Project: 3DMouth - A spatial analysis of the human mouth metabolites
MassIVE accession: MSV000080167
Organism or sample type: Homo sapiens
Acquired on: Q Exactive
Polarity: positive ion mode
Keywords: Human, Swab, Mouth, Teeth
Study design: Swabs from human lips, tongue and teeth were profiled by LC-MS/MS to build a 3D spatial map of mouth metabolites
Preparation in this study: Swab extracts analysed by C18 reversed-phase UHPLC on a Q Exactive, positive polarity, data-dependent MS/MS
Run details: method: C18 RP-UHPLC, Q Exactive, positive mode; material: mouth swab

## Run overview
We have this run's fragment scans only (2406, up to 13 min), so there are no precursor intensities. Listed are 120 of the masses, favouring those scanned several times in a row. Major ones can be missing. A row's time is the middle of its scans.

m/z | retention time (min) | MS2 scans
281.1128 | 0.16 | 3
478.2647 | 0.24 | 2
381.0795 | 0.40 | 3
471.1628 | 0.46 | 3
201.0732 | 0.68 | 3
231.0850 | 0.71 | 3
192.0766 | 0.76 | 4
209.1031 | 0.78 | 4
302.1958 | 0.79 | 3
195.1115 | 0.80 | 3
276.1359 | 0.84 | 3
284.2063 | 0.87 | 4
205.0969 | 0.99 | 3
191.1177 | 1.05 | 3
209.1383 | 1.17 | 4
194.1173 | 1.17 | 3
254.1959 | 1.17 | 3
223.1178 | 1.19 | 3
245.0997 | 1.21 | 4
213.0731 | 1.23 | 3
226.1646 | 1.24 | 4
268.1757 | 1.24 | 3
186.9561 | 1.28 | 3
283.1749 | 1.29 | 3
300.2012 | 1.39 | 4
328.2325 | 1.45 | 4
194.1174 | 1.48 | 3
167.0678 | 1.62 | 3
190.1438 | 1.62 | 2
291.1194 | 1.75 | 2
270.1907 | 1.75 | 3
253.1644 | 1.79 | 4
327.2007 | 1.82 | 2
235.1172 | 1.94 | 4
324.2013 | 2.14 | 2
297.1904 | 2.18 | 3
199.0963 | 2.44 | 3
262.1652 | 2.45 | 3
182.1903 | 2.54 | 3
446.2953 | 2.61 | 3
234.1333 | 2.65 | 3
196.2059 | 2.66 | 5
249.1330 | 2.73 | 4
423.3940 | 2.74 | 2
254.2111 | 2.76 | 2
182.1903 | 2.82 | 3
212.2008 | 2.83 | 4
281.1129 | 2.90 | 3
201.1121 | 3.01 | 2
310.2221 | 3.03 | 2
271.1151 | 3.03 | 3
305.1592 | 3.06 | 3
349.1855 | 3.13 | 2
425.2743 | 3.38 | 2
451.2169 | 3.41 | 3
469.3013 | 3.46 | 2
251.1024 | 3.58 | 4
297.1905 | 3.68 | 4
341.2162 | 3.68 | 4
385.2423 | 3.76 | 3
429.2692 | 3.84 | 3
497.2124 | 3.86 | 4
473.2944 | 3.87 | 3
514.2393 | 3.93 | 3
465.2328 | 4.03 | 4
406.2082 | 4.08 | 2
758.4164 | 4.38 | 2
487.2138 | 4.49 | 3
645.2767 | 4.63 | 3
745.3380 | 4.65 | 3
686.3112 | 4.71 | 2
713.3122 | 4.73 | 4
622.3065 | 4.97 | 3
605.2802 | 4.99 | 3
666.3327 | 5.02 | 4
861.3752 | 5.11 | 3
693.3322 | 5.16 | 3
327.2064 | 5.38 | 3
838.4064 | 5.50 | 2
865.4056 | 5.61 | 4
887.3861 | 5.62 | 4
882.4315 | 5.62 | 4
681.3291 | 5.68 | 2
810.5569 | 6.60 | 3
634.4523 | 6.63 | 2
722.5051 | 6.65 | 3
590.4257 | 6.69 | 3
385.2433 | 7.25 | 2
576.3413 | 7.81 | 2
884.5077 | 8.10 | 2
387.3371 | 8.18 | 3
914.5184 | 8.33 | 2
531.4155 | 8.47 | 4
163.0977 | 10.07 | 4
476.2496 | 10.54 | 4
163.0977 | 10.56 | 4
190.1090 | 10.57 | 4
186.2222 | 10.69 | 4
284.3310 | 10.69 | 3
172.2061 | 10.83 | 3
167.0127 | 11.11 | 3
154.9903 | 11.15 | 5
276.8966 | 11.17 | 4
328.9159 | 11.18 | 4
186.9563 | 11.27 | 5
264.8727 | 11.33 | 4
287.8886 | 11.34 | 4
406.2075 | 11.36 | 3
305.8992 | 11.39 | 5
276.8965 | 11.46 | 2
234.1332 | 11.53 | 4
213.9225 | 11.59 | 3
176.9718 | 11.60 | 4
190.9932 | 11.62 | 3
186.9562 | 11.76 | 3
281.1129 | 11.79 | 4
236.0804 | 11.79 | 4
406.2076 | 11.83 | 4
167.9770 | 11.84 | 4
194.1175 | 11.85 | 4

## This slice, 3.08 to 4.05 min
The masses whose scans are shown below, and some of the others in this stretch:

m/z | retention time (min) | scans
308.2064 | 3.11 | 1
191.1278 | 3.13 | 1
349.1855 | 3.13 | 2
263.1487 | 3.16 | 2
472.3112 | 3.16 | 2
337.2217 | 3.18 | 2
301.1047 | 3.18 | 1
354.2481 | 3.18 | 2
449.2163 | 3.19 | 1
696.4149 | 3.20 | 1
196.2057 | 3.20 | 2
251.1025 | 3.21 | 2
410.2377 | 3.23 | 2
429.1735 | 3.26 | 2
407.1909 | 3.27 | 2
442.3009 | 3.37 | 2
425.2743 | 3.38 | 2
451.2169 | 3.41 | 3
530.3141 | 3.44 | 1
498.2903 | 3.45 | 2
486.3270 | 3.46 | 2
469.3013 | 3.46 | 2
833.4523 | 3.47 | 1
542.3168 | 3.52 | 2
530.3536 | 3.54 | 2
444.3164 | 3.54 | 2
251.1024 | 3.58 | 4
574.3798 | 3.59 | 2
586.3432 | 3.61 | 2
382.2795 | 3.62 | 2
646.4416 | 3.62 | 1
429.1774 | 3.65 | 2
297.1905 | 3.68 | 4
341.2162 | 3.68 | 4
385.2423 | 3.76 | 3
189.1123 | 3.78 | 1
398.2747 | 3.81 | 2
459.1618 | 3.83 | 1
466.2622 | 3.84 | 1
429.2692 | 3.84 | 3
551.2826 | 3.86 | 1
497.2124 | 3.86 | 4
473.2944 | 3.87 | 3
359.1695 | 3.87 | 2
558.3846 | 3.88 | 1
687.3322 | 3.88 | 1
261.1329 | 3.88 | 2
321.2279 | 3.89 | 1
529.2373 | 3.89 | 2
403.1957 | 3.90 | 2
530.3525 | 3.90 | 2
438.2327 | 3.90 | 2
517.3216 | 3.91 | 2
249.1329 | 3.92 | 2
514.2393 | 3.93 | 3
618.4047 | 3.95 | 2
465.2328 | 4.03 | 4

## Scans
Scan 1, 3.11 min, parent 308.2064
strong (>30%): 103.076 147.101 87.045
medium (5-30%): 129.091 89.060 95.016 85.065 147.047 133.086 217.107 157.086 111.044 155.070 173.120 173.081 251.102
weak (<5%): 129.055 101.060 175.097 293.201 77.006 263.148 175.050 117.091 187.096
Ion C14H30NO6+, likely [M+NH4]+ of C14H26O6; structure open. Confidence 0.79.
Ranked candidates for C14H26O6 [M+NH4]+:
- bis(2-ethoxyethyl) hexanedioate, CCOCCOC(=O)CCCCC(=O)OCCOCC (10%)
- 1-O-butyl 6-O-[2-(2-hydroxyethoxy)ethyl] hexanedioate, CCCCOC(=O)CCCCC(=O)OCCOCCO (7%)
- 6-[2-(2-butoxyethoxy)ethoxy]-6-oxohexanoic acid, CCCCOCCOCCOC(=O)CCCCC(=O)O (4%)
- other (79%)
Peak assignments:
- 263.148 = C12H23O6+ (C2H7N lost)
- 175.097 = C8H15O4+
- 157.086 = C8H13O3+
- 147.101 = C7H15O3+
- 133.086 = C6H13O3+
- 129.091 = C7H13O2+
- 129.055 = C6H9O3+
- 111.044 = C6H7O2+
- 103.076 = C5H11O2+
- 101.060 = C5H9O2+
- 89.060 = C4H9O2+
- 87.045 = C4H7O2+
- 85.065 = C5H9O+

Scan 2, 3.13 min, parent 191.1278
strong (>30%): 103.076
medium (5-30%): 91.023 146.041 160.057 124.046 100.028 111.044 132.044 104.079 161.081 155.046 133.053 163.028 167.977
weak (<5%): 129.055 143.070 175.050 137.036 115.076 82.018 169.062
Ion C9H19O4+, likely [M+H]+ of C9H18O4; structure open. Confidence 0.77.
Ranked candidates:
- COCCOCCOCCOCCO as [M+H-H2O]+ (9%)
- 1,4,7,10-tetraoxacyclotridecane, C1COCCOCCOCCOC1 as [M+H]+ (3%)
- other (88%)
Peak assignments:
- 161.081 = C7H13O4+ (C2H6 lost)
- 143.070 = C7H11O3+
- 129.055 = C6H9O3+
- 115.076 = C6H11O2+ (C3H8O2 lost)
- 111.044 = C6H7O2+
- 103.076 = C5H11O2+ (C4H8O2 lost)

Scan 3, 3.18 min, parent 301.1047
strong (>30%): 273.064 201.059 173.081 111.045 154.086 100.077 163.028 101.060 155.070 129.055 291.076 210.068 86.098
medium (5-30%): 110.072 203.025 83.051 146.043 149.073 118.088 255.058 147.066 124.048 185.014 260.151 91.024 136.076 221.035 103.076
Low-mass fragments fit 136.076 C8H10NO+, 118.088 C5H12NO2+, 103.076 C5H11O2+.

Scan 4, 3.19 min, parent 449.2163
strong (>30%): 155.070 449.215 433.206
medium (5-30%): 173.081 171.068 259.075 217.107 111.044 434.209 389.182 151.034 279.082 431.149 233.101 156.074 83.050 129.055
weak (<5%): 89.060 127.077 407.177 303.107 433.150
Best ion formula, uncertain: C19H38KO9+. Another ion of the same compound would help confirm this. Confidence 0.58.
Peak assignments:
- 449.215 = C19H38KO9+ precursor
- 233.101 = C10H17O6+
- 129.055 = C6H9O3+
- 111.044 = C6H7O2+
- 89.060 = C4H9O2+
- 83.050 = C5H7O+

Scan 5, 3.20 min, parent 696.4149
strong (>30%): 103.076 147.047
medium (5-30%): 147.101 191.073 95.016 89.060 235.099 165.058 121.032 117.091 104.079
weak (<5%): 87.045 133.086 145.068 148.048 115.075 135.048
Low-mass fragments fit 89.060 C4H9O2+. Ranked ion formulas (unconfirmed): C37H62NO9S+, score 0.08.

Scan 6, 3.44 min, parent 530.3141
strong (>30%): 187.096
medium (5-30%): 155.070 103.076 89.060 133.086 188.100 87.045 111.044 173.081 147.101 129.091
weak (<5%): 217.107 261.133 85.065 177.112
Ion C23H48NO12+, likely [M+NH4]+ of C23H44O12; structure open. A better scan would help confirm this. Confidence 0.83.
Peak assignments:
- 261.133 = C12H21O6+
- 187.096 = C9H15O4+
- 147.101 = C7H15O3+
- 133.086 = C6H13O3+
- 129.091 = C7H13O2+
- 111.044 = C6H7O2+
- 103.076 = C5H11O2+
- 89.060 = C4H9O2+
- 87.045 = C4H7O2+
- 85.065 = C5H9O+

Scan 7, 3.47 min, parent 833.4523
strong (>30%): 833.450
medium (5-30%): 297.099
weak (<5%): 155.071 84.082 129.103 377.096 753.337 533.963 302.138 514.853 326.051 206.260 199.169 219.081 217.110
Low-mass fragments fit 129.103 C6H13N2O+, 84.082 C5H10N+.

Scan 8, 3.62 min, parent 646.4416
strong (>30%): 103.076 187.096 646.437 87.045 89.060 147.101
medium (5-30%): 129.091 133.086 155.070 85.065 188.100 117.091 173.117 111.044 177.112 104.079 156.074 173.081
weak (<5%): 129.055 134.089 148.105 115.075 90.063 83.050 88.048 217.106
Ion C30H64NO13+, likely [M+NH4]+ of C30H60O13; structure open. Confidence 0.90.
Ranked candidates for C30H60O13 [M+NH4]+:
- C=CCOCCOCCOCCOCCOCCOCCOCCOCCOCCOCCOCCOCCOC(C)C (36%)
- COCCOCCOCCOCCOCCOCCOCCOCCOCCOCCOCCOCCC(=O)C(C)(C)C (3%)
- C=CCOCCOCCOCCOCCOCCOCCOCCOCCOCCOCCOCCOCCOCCC (in silico) (3%)
- other (58%)
Peak assignments:
- 646.437 = C30H64NO13+ precursor
- 187.096 = C9H15O4+
- 177.112 = C8H17O4+
- 173.117 = C9H17O3+
- 147.101 = C7H15O3+
- 133.086 = C6H13O3+
- 129.091 = C7H13O2+
- 129.055 = C6H9O3+
- 117.091 = C6H13O2+
- 111.044 = C6H7O2+
- 103.076 = C5H11O2+
- 89.060 = C4H9O2+
- 87.045 = C4H7O2+
- 85.065 = C5H9O+

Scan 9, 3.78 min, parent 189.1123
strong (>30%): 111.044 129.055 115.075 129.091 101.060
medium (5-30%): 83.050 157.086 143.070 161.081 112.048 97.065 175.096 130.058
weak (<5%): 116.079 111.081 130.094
Tentatively 6-O-ethyl 1-O-methyl hexanedioate, CCOC(=O)CCCCC(=O)OC (C9H16O4, [M+H]+). Confidence 0.69.
Ranked candidates for C9H16O4 [M+H]+:
- 6-O-ethyl 1-O-methyl hexanedioate, CCOC(=O)CCCCC(=O)OC (69%)
- 1-O-ethyl 4-O-methyl 2,3-dimethylbutanedioate, CCOC(=O)C(C)C(C)C(=O)OC (3%)
- other (28%)
Peak assignments:
- 175.096 = C8H15O4+ (CH2 lost)
- 161.081 = C7H13O4+ (C2H4 lost)
- 157.086 = C8H13O3+ (CH4O lost)
- 143.070 = C7H11O3+ (C2H6O lost)
- 129.091 = C7H13O2+ (C2H4O2 lost)
- 129.055 = C6H9O3+ (C3H8O lost)
- 115.075 = C6H11O2+ (C3H6O2 lost)
- 111.081 = C7H11O+ (C2H6O3 lost)
- 111.044 = C6H7O2+
- 101.060 = C5H9O2+ (C4H8O2 lost)
- 97.065 = C6H9O+ (C3H8O3 lost)
- 83.050 = C5H7O+

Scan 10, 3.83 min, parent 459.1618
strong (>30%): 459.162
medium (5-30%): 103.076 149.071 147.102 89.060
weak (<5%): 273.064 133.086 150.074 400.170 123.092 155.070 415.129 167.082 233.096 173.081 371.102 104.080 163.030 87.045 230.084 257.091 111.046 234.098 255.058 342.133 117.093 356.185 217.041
Ion C19H32KO10+, likely [M+K]+ of C19H32O10; structure open. Confidence 0.90. Likely class: Carboxylic acids and derivatives. Another ion of the same compound would help confirm this.
Peak assignments:
- 459.162 = C19H32KO10+ precursor
- 217.041 = C14H10K+
- 147.102 = C7H15O3+
- 133.086 = C6H13O3+
- 103.076 = C5H11O2+
- 89.060 = C4H9O2+
- 87.045 = C4H7O2+

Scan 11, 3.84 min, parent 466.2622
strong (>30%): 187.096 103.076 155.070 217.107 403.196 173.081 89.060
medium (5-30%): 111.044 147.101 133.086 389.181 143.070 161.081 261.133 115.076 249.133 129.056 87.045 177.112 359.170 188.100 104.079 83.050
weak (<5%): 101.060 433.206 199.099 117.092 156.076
Best ion formula, uncertain: C19H41NNaO10+. Another ion of the same compound would help confirm this. Confidence 0.81.
Peak assignments:
- 261.133 = C10H22NaO6+
- 249.133 = C11H21O6+
- 187.096 = C9H15O4+
- 177.112 = C8H17O4+
- 161.081 = C7H13O4+
- 147.101 = C7H15O3+
- 143.070 = C7H11O3+
- 133.086 = C6H13O3+
- 115.076 = C6H11O2+
- 111.044 = C6H7O2+
- 103.076 = C5H11O2+
- 101.060 = C5H9O2+
- 89.060 = C4H9O2+
- 83.050 = C5H7O+

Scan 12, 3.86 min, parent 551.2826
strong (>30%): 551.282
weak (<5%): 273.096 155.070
Ion C24H48KO11+, likely [M+K]+ of C24H48O11; structure open. Another ion of the same compound would help confirm this. Confidence 0.86.
Peak assignments:
- 551.282 = C24H48KO11+ precursor
- 273.096 = C12H17O7+

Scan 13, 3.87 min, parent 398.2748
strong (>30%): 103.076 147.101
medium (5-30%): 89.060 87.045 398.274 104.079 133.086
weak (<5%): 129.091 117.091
Tentatively C=CCOCCOCCOCCOCCOCCOCCOCCOC (C18H36O8, [M+NH4]+). Confidence 0.68. Likely class: Organooxygen compounds.
Ranked candidates for C18H36O8 [M+NH4]+:
- C=CCOCCOCCOCCOCCOCCOCCOCCOC (68%)
- other (32%)
Peak assignments:
- 398.274 = C18H40NO8+ precursor
- 147.101 = C7H15O3+
- 133.086 = C6H13O3+
- 103.076 = C5H11O2+
- 89.060 = C4H9O2+
- 87.045 = C4H7O2+

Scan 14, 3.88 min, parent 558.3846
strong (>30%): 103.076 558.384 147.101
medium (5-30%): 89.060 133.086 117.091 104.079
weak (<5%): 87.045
Ion C26H56NO11+, likely [M+NH4]+ of C26H52O11; structure open. Confidence 0.86.
Ranked candidates:
- COCCOCCOCCOCCOCCOCCOCCOCCOCCCCC(=O)OC(C)(C)C as [M+NH4]+ (in silico) (8%)
- CCCNCCOCCOCCOCCOCCOCCOCCOCCOCCOCCOCCOC as [M+H]+ (7%)
- COCCOCCOCCOCCOCCOCCOCCOCCOC(C)C(=O)OC(C)CC(C)C as [M+NH4]+ (3%)
- other (82%)
Peak assignments:
- 558.384 = C26H56NO11+ precursor
- 147.101 = C7H15O3+
- 133.086 = C6H13O3+
- 117.091 = C6H13O2+
- 103.076 = C5H11O2+
- 89.060 = C4H9O2+
- 87.045 = C4H7O2+

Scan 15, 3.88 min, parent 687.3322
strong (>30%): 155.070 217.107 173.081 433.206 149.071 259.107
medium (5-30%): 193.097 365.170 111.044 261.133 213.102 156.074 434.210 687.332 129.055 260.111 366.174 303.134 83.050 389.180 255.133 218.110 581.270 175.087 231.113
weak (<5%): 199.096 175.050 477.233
Best ion formula, uncertain: C32H51N2O14+. Confidence 0.85.
Peak assignments:
- 687.332 = C32H51N2O14+ precursor
- 581.270 = C28H41N2O11+
- 365.170 = C18H25N2O6+
- 303.134 = C16H19N2O4+
- 261.133 = C12H21O6+
- 259.107 = C14H15N2O3+
- 255.133 = C12H19N2O4+
- 231.113 = C13H15N2O2+
- 213.102 = C13H13N2O+
- 199.096 = C10H15O4+
- 193.097 = C10H13N2O2+
- 175.050 = C9H7N2O2+
- 149.071 = C8H9N2O+
- 129.055 = C6H9O3+
- 111.044 = C6H7O2+
- 83.050 = C5H7O+

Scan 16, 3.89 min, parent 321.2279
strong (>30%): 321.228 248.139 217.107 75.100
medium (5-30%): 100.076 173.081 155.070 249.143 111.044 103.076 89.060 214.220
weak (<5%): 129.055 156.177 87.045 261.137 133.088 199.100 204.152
[M+H]+ of C17H28N4O2; a weak lead is CCN(CC)C(=O)Nc1ccc(C)c(NC(=O)N(CC)CC)c1 or something close to it. Confidence 0.51.
Ranked candidates for C17H28N4O2 [M+H]+:
- CCN(CC)C(=O)Nc1ccc(C)c(NC(=O)N(CC)CC)c1 (31%)
- CCN(CC)C(=O)Nc1cccc(NC(=O)N(CC)CC)c1C (4%)
- other (65%)
Peak assignments:
- 321.228 = C17H29N4O2+ precursor
- 248.139 = C13H18N3O2+ (C4H11N lost)
- 111.044 = C6H7O2+
- 103.076 = C5H11O2+
- 100.076 = C5H10NO+
- 87.045 = C4H7O2+

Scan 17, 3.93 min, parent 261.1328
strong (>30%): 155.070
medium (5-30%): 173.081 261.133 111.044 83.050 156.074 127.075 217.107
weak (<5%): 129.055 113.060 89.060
Likely magnesium adduct ion: MgC12H19N3O2+. Confidence 0.65.

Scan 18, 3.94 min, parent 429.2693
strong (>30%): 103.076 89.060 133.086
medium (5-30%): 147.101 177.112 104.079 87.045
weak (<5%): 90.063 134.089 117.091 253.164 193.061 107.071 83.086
Likely nonaethylene glycol monomethyl ether, COCCOCCOCCOCCOCCOCCOCCOCCOCCO (C19H40O10, [M+H]+). Confidence 0.76. Likely class: Organooxygen compounds.
Ranked candidates for C19H40O10 [M+H]+:
- nonaethylene glycol monomethyl ether, COCCOCCOCCOCCOCCOCCOCCOCCOCCO (76%)
- other (24%)
Peak assignments:
- 177.112 = C8H17O4+
- 147.101 = C7H15O3+
- 133.086 = C6H13O3+
- 103.076 = C5H11O2+
- 89.060 = C4H9O2+
- 87.045 = C4H7O2+

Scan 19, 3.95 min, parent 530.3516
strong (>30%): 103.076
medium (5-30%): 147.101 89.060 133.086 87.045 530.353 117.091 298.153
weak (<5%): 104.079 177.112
Comes out with scan 12, and the two masses fit one molecule, C24H48O11, as [M+K]+ there and [M+NH4]+ here. Tentatively C=CCOCCOCCOCCOCCOCCOCCOCCOCCOCCOCCOC (C24H48O11, [M+NH4]+). Confidence 0.55. Likely class: Organooxygen compounds.
Ranked candidates for C24H48O11 [M+NH4]+:
- C=CCOCCOCCOCCOCCOCCOCCOCCOCCOCCOCCOC (55%)
- C=COCCCOCCOCCOCCOCCOCCOCCOCCOCCOCCOC (3%)
- other (42%)
Peak assignments:
- 530.353 = C24H52NO11+ precursor
- 147.101 = C7H15O3+
- 133.086 = C6H13O3+
- 117.091 = C6H13O2+
- 103.076 = C5H11O2+
- 89.060 = C4H9O2+
- 87.045 = C4H7O2+

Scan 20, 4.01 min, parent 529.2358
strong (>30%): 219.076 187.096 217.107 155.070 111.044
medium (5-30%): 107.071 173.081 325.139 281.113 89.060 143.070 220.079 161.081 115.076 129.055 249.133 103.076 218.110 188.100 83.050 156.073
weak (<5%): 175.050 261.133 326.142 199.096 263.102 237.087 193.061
Low-mass fragments fit 107.071 C4H11O3+, 89.060 C4H9O2+. Ranked ion formulas (unconfirmed): C28H37N2O6S+, score 0.10.

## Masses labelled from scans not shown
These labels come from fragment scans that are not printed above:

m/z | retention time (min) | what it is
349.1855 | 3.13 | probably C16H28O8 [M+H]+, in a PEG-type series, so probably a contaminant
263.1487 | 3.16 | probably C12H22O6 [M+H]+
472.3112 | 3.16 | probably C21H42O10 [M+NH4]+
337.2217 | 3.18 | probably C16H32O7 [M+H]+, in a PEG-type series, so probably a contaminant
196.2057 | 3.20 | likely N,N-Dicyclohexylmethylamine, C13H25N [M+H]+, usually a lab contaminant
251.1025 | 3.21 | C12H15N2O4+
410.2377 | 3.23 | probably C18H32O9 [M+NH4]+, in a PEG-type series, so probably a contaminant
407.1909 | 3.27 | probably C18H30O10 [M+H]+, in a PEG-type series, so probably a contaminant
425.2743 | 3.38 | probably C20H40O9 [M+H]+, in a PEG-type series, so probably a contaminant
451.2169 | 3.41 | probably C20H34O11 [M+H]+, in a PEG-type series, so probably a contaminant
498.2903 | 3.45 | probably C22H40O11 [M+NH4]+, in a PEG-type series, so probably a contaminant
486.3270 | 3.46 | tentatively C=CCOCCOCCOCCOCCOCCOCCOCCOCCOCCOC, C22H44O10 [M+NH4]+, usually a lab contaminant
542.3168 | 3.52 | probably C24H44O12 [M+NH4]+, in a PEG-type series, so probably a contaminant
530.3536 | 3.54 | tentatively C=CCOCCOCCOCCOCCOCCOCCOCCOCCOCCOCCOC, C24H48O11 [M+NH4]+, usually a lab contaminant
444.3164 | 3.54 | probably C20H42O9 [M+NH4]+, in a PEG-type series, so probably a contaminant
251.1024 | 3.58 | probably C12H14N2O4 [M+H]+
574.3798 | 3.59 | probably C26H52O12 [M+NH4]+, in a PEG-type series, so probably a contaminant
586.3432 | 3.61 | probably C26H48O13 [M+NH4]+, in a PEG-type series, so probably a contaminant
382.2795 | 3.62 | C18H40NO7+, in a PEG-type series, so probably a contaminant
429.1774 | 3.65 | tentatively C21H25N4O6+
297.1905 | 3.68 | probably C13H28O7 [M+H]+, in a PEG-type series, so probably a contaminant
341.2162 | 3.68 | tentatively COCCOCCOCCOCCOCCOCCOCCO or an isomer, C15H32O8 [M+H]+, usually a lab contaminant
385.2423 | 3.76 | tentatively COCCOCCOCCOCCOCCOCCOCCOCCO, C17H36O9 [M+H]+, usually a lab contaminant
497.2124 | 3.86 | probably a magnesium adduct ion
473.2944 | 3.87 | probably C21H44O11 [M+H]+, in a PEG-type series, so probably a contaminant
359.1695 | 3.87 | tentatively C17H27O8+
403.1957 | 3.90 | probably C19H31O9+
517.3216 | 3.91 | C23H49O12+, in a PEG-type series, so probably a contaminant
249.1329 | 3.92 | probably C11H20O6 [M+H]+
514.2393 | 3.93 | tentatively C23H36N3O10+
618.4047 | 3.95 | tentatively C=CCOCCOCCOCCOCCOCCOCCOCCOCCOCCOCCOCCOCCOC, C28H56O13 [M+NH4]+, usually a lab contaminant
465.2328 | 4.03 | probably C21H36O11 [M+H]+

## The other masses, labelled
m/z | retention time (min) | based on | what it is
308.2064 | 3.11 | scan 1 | probably C14H26O6 [M+NH4]+
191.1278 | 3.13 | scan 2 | probably C9H18O4 [M+H]+
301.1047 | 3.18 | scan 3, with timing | probably [M+K]+ of the molecule that gives 263.1487 (C12H22O6)
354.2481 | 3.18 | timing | probably [M+NH4]+ of the molecule that gives 337.2217 (C16H32O7), in a PEG-type series, so probably a contaminant
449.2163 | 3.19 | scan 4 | tentatively C19H38KO9+
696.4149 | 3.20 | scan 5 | unassigned
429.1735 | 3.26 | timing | probably [M+Na]+ of the molecule that gives 407.1909 (C18H30O10), in a PEG-type series, so probably a contaminant
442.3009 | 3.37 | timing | probably [M+NH4]+ of the molecule that gives 425.2743 (C20H40O9), in a PEG-type series, so probably a contaminant
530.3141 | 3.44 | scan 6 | probably C23H44O12 [M+NH4]+, in a PEG-type series, so probably a contaminant
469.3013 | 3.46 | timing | probably [M+H]+ of the molecule that gives 486.3270 (tentatively C=CCOCCOCCOCCOCCOCCOCCOCCOCCOCCOC), usually a lab contaminant
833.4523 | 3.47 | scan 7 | unassigned
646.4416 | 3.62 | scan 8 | probably C30H60O13 [M+NH4]+, in a PEG-type series, so probably a contaminant
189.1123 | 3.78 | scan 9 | tentatively 6-O-ethyl 1-O-methyl hexanedioate, C9H16O4 [M+H]+
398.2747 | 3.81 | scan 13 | tentatively C=CCOCCOCCOCCOCCOCCOCCOCCOC, C18H36O8 [M+NH4]+, usually a lab contaminant
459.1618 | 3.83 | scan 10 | probably C19H32O10 [M+K]+
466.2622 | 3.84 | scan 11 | tentatively C19H41NNaO10+
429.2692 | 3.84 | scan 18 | likely nonaethylene glycol monomethyl ether, C19H40O10 [M+H]+, usually a lab contaminant
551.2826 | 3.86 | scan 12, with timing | probably [M+K]+ of the molecule that gives 530.3525 (tentatively C=CCOCCOCCOCCOCCOCCOCCOCCOCCOCCOCCOC), usually a lab contaminant
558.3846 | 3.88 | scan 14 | probably C26H52O11 [M+NH4]+, in a PEG-type series, so probably a contaminant
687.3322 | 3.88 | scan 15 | tentatively C32H51N2O14+
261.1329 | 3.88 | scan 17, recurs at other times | probably a magnesium adduct ion (perhaps background, or a peak's tail)
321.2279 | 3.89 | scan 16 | tentatively CCN(CC)C(=O)Nc1ccc(C)c(NC(=O)N(CC)CC)c1 or an isomer, C17H28N4O2 [M+H]+
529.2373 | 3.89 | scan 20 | unassigned
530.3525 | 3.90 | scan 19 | tentatively C=CCOCCOCCOCCOCCOCCOCCOCCOCCOCCOCCOC, C24H48O11 [M+NH4]+, usually a lab contaminant
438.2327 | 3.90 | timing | probably [M+NH4]+ of the molecule that gives 459.1618 (C19H32O10)

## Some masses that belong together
- At 3.16 min, 2 masses probably come from one molecule, C12H22O6: 263.1487 [M+H]+ and 301.1047 [M+K]+.
- At 3.18 min, 2 masses probably come from one molecule, C16H32O7, in a PEG-type series, so probably a contaminant: 337.2217 [M+H]+ and 354.2481 [M+NH4]+.
- At 3.27 min, 2 masses probably come from one molecule, C18H30O10, in a PEG-type series, so probably a contaminant: 407.1909 [M+H]+ and 429.1735 [M+Na]+.
- At 3.38 min, 2 masses probably come from one molecule, C20H40O9, in a PEG-type series, so probably a contaminant: 425.2743 [M+H]+ and 442.3009 [M+NH4]+.
- At 3.46 min, 2 masses probably come from one molecule, tentatively C=CCOCCOCCOCCOCCOCCOCCOCCOCCOCCOC (C22H44O10), usually a lab contaminant: 486.3270 [M+NH4]+ and 469.3013 [M+H]+.
- At 3.83 min, 2 masses probably come from one molecule, C19H32O10: 459.1618 [M+K]+ and 438.2327 [M+NH4]+.
- At 3.90 min, 2 masses probably come from one molecule, tentatively C=CCOCCOCCOCCOCCOCCOCCOCCOCCOCCOCCOC (C24H48O11), usually a lab contaminant: 530.3525 [M+NH4]+ and 551.2826 [M+K]+.